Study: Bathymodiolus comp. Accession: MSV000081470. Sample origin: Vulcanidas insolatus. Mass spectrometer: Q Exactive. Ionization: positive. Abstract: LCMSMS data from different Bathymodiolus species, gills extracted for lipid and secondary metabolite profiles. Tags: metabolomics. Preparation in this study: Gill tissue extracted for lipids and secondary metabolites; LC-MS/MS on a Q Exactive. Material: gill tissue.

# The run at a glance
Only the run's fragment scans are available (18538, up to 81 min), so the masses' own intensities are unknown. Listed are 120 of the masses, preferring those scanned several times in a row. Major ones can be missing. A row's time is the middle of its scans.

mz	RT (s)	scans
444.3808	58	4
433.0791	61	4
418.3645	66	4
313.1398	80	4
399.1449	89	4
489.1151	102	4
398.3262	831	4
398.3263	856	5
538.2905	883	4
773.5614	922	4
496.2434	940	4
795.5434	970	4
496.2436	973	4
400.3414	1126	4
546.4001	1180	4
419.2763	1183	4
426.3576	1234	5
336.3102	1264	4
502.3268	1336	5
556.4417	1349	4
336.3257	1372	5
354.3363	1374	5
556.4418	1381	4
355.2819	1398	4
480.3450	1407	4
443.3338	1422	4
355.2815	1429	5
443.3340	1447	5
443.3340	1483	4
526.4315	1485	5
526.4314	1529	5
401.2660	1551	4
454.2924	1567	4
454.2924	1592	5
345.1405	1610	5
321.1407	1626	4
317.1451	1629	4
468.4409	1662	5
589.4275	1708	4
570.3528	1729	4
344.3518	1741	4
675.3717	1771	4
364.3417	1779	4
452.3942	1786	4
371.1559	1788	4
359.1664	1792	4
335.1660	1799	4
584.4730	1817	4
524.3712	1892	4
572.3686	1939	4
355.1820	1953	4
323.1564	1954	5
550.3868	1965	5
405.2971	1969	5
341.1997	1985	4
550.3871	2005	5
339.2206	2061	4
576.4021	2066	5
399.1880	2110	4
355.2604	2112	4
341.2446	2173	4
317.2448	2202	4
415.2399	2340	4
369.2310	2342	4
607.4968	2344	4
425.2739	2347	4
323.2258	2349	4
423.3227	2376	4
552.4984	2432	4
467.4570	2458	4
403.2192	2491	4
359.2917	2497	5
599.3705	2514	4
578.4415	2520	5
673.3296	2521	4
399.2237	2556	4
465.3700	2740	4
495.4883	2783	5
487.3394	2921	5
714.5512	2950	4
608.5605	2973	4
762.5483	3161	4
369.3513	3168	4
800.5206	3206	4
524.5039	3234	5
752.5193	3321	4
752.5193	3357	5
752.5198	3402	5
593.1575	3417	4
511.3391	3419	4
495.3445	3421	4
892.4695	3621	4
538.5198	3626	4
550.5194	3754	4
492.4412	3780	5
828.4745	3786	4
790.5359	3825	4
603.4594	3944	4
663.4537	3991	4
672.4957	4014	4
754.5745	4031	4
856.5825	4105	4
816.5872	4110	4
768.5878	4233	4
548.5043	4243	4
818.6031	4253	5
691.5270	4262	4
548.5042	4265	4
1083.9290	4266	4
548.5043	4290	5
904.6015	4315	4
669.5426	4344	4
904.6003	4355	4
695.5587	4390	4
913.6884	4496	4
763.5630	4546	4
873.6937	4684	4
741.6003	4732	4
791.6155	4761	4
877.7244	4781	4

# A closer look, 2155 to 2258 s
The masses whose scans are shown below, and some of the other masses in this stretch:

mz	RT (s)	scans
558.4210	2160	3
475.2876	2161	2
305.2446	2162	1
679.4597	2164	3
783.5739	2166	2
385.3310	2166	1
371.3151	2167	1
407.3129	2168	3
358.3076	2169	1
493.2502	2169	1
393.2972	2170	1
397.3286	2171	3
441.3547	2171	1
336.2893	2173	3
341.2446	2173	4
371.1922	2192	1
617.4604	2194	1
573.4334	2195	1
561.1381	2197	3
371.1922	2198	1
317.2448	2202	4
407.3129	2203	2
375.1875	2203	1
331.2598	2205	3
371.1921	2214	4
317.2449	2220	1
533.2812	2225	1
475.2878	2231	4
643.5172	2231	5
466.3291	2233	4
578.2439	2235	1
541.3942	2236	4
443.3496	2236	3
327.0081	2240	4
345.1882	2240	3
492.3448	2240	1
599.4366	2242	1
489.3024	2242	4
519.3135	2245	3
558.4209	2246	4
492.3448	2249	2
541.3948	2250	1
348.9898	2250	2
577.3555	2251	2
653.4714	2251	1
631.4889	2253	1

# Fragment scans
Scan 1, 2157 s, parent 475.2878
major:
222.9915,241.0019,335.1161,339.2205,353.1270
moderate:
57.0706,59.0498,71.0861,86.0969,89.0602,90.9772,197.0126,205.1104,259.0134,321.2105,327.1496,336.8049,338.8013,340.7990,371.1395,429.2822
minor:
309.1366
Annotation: Fragments with one fitting formula: 89.0602 C4H9O2+, 86.0969 C5H12N+, 71.0861 C5H11+, 59.0498 C3H7O+, 57.0706 C4H9+.

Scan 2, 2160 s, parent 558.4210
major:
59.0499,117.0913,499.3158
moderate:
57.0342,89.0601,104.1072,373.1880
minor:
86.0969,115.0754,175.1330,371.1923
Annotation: Likely PPG (9), CC(O)COC(C)COC(C)COC(C)COC(C)COC(C)COC(C)COC(C)COC(C)CO (C27H56O10, [M+NH4]+). Estimated probability 0.88. Class: Organooxygen compounds.
Fragment ions:
- m/z 57.0342 C3H5O+
- m/z 59.0499 C3H7O+
- m/z 89.0601 C4H9O2+
- m/z 115.0754 C6H11O2+
- m/z 117.0913 C6H13O2+
- m/z 175.1330 C9H19O3+
Possible structures for C27H56O10 [M+NH4]+ (probability):
- PPG (9), CC(O)COC(C)COC(C)COC(C)COC(C)COC(C)COC(C)COC(C)COC(C)CO (0.88)
- not listed (0.12)

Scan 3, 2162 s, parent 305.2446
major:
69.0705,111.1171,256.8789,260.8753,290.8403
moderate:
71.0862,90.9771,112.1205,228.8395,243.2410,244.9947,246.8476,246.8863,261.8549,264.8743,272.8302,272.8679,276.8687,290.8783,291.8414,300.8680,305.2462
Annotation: Fragments with one fitting formula: 111.1171 C8H15+, 71.0862 C5H11+, 69.0705 C5H9+.

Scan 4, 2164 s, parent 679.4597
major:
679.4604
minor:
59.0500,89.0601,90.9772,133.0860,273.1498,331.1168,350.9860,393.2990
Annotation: Composition C33H68NaO12+; not identified further. Another ion of the same compound would help confirm this.

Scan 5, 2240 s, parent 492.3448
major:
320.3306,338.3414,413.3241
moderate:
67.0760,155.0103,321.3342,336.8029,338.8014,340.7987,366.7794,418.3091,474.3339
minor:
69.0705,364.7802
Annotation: Composition C25H51NO6P+; not identified further.

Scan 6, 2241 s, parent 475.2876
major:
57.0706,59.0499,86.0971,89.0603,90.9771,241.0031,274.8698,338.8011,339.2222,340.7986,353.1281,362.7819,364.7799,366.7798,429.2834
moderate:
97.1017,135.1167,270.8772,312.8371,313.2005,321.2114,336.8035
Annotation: Neutral losses: CH2O2 to 429.2834. Fragments with one fitting formula: 97.1017 C7H13+, 89.0603 C4H9O2+, 86.0971 C5H12N+.

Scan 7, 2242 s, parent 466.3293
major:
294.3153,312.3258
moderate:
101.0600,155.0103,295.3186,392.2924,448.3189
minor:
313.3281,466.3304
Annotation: Composition C23H49NO6P+; not identified further.

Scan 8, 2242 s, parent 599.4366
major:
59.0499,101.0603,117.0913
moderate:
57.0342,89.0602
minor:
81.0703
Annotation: Tentatively CC(O)COC(C)COC(C)COC(C)COC(C)COCC(C)OCC(C)OCC(C)OCC(C)OCC(C)O or a related isomer (C30H62O11, [M+H]+). Estimated probability 0.52.
Fragment ions:
- m/z 57.0342 C3H5O+
- m/z 59.0499 C3H7O+
- m/z 81.0703 C6H9+
- m/z 89.0602 C4H9O2+
- m/z 101.0603 C5H9O2+
- m/z 117.0913 C6H13O2+

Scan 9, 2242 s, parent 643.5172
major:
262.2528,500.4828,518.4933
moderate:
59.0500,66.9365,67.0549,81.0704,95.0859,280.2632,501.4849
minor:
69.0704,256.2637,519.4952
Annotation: Tentatively CCCCCCCCCC=CCCC=CC(O)C(COP(=O)(O)CCN)NC(=O)CCCCCCCCCCCCCCC or a related isomer (C36H71N2O5P, [M+H]+). Estimated probability 0.52. Class: Sphingolipids.
Fragment ions:
- m/z 59.0500 C3H7O+
- m/z 67.0549 C5H7+
- m/z 69.0704 C5H9+
- m/z 81.0704 C6H9+
- m/z 95.0859 C7H11+
- m/z 256.2637 C16H34NO+
- m/z 500.4828 C34H62NO+
- m/z 518.4933 C34H64NO2+ (C2H8NO3P lost)
Possible structures for C36H71N2O5P [M+H]+ (probability):
- CCCCCCCCCC=CCCC=CC(O)C(COP(=O)(O)CCN)NC(=O)CCCCCCCCCCCCCCC (0.38)
- not listed (0.62)

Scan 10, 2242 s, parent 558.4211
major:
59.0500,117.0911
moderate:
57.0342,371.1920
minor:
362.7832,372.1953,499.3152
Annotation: [M+NH4]+ of C27H56O10; best candidate, uncertain: PPG (9), CC(O)COC(C)COC(C)COC(C)COC(C)COC(C)COC(C)COC(C)COC(C)CO. Estimated probability 0.58.
Fragment ions:
- m/z 57.0342 C3H5O+
- m/z 59.0500 C3H7O+
- m/z 117.0911 C6H13O2+
Possible structures for C27H56O10 [M+NH4]+ (probability):
- PPG (9), CC(O)COC(C)COC(C)COC(C)COC(C)COC(C)COC(C)COC(C)COC(C)CO (0.58)
- not listed (0.42)

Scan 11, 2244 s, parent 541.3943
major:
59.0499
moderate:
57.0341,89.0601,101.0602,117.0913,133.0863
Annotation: [M+H]+ of C27H56O10; best candidate, uncertain: PPG (9), CC(O)COC(C)COC(C)COC(C)COC(C)COC(C)COC(C)COC(C)COC(C)CO. Estimated probability 0.62.
Fragment ions:
- m/z 57.0341 C3H5O+
- m/z 59.0499 C3H7O+
- m/z 89.0601 C4H9O2+
- m/z 101.0602 C5H9O2+
- m/z 117.0913 C6H13O2+
- m/z 133.0863 C6H13O3+
Possible structures for C27H56O10 [M+H]+ (probability):
- PPG (9), CC(O)COC(C)COC(C)COC(C)COC(C)COC(C)COC(C)COC(C)COC(C)CO (0.62)
- not listed (0.38)

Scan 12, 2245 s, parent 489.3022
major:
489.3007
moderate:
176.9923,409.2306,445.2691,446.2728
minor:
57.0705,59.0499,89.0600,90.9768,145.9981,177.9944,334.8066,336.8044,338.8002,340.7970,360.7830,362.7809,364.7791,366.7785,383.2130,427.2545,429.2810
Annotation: Fragments with one fitting formula: 89.0600 C4H9O2+, 59.0499 C3H7O+, 57.0705 C4H9+.

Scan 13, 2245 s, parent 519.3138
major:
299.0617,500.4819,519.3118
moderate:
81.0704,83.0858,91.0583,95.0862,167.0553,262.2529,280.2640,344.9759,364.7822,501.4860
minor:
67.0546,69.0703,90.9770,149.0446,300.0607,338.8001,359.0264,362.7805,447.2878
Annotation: Reads as siloxane background ion. This scan alone may not settle the call. Estimated probability 0.93.

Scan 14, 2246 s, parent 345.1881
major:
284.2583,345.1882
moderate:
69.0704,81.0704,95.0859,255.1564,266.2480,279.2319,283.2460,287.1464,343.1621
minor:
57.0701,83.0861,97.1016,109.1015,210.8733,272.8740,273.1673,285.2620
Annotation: Fragments with one fitting formula: 109.1015 C8H13+, 97.1016 C7H13+, 95.0859 C7H11+, 83.0861 C6H11+, 81.0704 C6H9+, 69.0704 C5H9+.

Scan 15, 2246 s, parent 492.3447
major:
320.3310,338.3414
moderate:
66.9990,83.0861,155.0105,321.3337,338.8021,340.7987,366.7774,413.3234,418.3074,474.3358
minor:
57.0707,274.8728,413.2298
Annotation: Composition C25H51NO6P+; not identified further.

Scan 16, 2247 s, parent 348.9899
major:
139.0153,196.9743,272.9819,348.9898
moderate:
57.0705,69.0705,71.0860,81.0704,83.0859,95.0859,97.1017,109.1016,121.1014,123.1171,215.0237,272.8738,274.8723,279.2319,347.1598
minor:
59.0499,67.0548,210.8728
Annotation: Composition C9H18Cl3NaO4P+; not identified further.

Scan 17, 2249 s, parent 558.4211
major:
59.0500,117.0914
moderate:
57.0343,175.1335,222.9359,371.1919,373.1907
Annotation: Likely PPG (9), CC(O)COC(C)COC(C)COC(C)COC(C)COC(C)COC(C)COC(C)COC(C)CO (C27H56O10, [M+NH4]+). Estimated probability 0.85.
Fragment ions:
- m/z 57.0343 C3H5O+
- m/z 59.0500 C3H7O+
- m/z 117.0914 C6H13O2+
- m/z 175.1335 C9H19O3+
Possible structures for C27H56O10 [M+NH4]+ (probability):
- PPG (9), CC(O)COC(C)COC(C)COC(C)COC(C)COC(C)COC(C)COC(C)COC(C)CO (0.85)
- not listed (0.15)

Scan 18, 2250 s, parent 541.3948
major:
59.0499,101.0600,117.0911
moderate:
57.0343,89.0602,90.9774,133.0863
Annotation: [M+H]+ of C27H56O10; best candidate, uncertain: PPG (9), CC(O)COC(C)COC(C)COC(C)COC(C)COC(C)COC(C)COC(C)COC(C)CO. Estimated probability 0.63.
Fragment ions:
- m/z 57.0343 C3H5O+
- m/z 59.0499 C3H7O+
- m/z 89.0602 C4H9O2+
- m/z 101.0600 C5H9O2+
- m/z 117.0911 C6H13O2+
- m/z 133.0863 C6H13O3+
Possible structures for C27H56O10 [M+H]+ (probability):
- PPG (9), CC(O)COC(C)COC(C)COC(C)COC(C)COC(C)COC(C)COC(C)COC(C)CO (0.63)
- not listed (0.37)

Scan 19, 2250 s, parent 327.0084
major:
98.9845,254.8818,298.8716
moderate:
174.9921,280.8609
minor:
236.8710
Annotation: Best ion formula, uncertain: C9H19Cl3O4P+. Estimated probability 0.66.
Possible structures for C9H18Cl3O4P [M+H]+ (probability):
- Tris(1-chloro-2-propyl)phosphate, CC(CCl)OP(=O)(OC(C)CCl)OC(C)CCl (0.22)
- not listed (0.78)

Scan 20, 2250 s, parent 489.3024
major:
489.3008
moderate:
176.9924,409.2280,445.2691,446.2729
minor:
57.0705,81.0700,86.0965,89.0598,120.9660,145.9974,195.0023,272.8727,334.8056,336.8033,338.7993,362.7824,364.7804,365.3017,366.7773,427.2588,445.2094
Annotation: Fragments with one fitting formula: 89.0598 C4H9O2+, 57.0705 C4H9+.

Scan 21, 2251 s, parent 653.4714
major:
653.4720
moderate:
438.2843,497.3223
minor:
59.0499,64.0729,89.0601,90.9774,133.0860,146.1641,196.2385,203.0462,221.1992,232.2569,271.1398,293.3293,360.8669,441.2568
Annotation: Fragments with one fitting formula: 133.0860 C6H13O3+, 89.0601 C4H9O2+.

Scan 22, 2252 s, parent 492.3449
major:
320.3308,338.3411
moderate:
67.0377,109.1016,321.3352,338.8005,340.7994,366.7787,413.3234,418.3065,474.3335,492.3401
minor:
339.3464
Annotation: Composition C25H51NO6P+; not identified further.

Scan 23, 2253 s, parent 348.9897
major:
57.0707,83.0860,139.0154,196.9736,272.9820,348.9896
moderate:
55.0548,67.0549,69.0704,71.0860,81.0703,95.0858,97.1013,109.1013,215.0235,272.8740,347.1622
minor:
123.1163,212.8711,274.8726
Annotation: Likely Tris(1-chloro-2-propyl)phosphate, CC(CCl)OP(=O)(OC(C)CCl)OC(C)CCl or a close isomer (C9H18Cl3O4P, [M+Na]+). Estimated probability 0.76.
Fragment ions:
- m/z 55.0548 C4H7+
- m/z 57.0707 C4H9+
- m/z 67.0549 C5H7+
- m/z 69.0704 C5H9+
- m/z 71.0860 C5H11+
- m/z 81.0703 C6H9+
- m/z 83.0860 C6H11+
- m/z 95.0858 C7H11+
- m/z 97.1013 C7H13+
- m/z 109.1013 C8H13+
- m/z 123.1163 C9H15+
- m/z 272.9820 C6H13Cl2NaO4P+ (C3H5Cl lost)
- m/z 348.9896 C9H18Cl3NaO4P+ precursor
Possible structures for C9H18Cl3O4P [M+Na]+ (probability):
- Tris(1-chloro-2-propyl)phosphate, CC(CCl)OP(=O)(OC(C)CCl)OC(C)CCl (0.29)
- Tris(3-chloropropyl) phosphate, O=P(OCCCCl)(OCCCCl)OCCCCl (0.05)
- bis(1-chloropropan-2-yl) 2-chloropropyl phosphate, CC(Cl)COP(=O)(OC(C)CCl)OC(C)CCl (0.04)
- Tris(2-chloropropyl) phosphate, CC(Cl)COP(=O)(OCC(C)Cl)OCC(C)Cl (0.03)
- not listed (0.59)

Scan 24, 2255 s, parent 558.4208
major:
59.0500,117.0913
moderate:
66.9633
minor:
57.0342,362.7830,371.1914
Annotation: [M+NH4]+ of C27H56O10; best candidate, uncertain: PPG (9), CC(O)COC(C)COC(C)COC(C)COC(C)COC(C)COC(C)COC(C)COC(C)CO. Estimated probability 0.57.
Fragment ions:
- m/z 57.0342 C3H5O+
- m/z 59.0500 C3H7O+
- m/z 117.0913 C6H13O2+
Possible structures for C27H56O10 [M+NH4]+ (probability):
- PPG (9), CC(O)COC(C)COC(C)COC(C)COC(C)COC(C)COC(C)COC(C)COC(C)CO (0.57)
- not listed (0.43)

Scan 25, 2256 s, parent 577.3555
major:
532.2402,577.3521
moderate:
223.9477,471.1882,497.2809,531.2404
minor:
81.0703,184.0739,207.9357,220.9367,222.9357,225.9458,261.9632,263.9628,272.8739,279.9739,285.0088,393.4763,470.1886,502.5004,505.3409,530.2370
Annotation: Fragments with one fitting formula: 81.0703 C6H9+.

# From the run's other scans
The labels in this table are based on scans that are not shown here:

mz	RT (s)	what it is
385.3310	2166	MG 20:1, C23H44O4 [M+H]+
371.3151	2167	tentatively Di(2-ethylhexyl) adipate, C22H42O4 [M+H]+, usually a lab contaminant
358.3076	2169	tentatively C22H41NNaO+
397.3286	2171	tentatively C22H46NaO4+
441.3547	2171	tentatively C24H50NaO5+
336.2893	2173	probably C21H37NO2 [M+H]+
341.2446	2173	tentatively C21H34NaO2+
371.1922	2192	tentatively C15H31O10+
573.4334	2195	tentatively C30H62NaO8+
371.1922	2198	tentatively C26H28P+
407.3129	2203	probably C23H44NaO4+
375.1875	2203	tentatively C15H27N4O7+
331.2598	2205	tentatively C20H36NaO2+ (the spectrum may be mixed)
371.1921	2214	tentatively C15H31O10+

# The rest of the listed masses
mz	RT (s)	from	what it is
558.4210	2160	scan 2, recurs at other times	likely PPG (9), C27H56O10 [M+NH4]+, usually a lab contaminant (perhaps background, or a peak's tail)
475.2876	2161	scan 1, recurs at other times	unlabelled (perhaps background, or a peak's tail)
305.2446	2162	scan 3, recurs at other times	unlabelled (perhaps background, or a peak's tail)
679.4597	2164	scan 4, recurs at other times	probably C33H68NaO12+ (perhaps background, or a peak's tail)
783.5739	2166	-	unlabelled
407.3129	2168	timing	probably [M+Na]+ of the molecule that gives 385.3310 (MG 20:1)
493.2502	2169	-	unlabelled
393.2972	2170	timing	probably [M+Na]+ of the molecule that gives 371.3151 (tentatively Di(2-ethylhexyl) adipate), usually a lab contaminant
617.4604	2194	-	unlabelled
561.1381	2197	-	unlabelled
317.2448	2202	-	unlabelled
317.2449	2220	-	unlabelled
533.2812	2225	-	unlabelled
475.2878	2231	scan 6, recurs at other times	unlabelled (perhaps background, or a peak's tail)
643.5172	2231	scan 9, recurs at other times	tentatively CCCCCCCCCC=CCCC=CC(O)C(COP(=O)(O)CCN)NC(=O)CCCCCCCCCCCCCCC or an isomer, C36H71N2O5P [M+H]+ (perhaps background, or a peak's tail)
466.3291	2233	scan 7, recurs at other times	probably C23H49NO6P+ (perhaps background, or a peak's tail)
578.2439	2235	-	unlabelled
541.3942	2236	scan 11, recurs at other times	tentatively PPG (9), C27H56O10 [M+H]+, usually a lab contaminant (perhaps background, or a peak's tail)
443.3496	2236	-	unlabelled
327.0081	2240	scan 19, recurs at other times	tentatively C9H19Cl3O4P+ (perhaps background, or a peak's tail)
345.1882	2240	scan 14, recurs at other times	unlabelled (perhaps background, or a peak's tail)
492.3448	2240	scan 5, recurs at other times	probably C25H51NO6P+ (perhaps background, or a peak's tail)
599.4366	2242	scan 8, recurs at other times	tentatively CC(O)COC(C)COC(C)COC(C)COC(C)COCC(C)OCC(C)OCC(C)OCC(C)OCC(C)O or an isomer, C30H62O11 [M+H]+, usually a lab contaminant (perhaps background, or a peak's tail)
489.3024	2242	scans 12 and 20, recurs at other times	unlabelled (perhaps background, or a peak's tail)
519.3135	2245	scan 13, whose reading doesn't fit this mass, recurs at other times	unlabelled (perhaps background, or a peak's tail)
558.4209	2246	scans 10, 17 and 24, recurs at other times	likely PPG (9), C27H56O10 [M+NH4]+, usually a lab contaminant (perhaps background, or a peak's tail)
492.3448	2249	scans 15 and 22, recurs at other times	probably C25H51NO6P+ (perhaps background, or a peak's tail)
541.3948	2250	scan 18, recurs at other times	tentatively PPG (9), C27H56O10 [M+H]+, usually a lab contaminant (perhaps background, or a peak's tail)
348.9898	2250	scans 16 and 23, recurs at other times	likely Tris(1-chloro-2-propyl)phosphate or an isomer, C9H18Cl3O4P [M+Na]+, usually a lab contaminant (perhaps background, or a peak's tail)
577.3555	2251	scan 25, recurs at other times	unlabelled (perhaps background, or a peak's tail)
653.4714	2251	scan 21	unlabelled
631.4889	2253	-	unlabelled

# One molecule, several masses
- At 2166 s, 2 masses probably come from one molecule, MG 20:1 (C23H44O4): 385.3310 [M+H]+ and 407.3129 [M+Na]+.
- At 2167 s, 2 masses probably come from one molecule, tentatively Di(2-ethylhexyl) adipate (C22H42O4), usually a lab contaminant: 371.3151 [M+H]+ and 393.2972 [M+Na]+.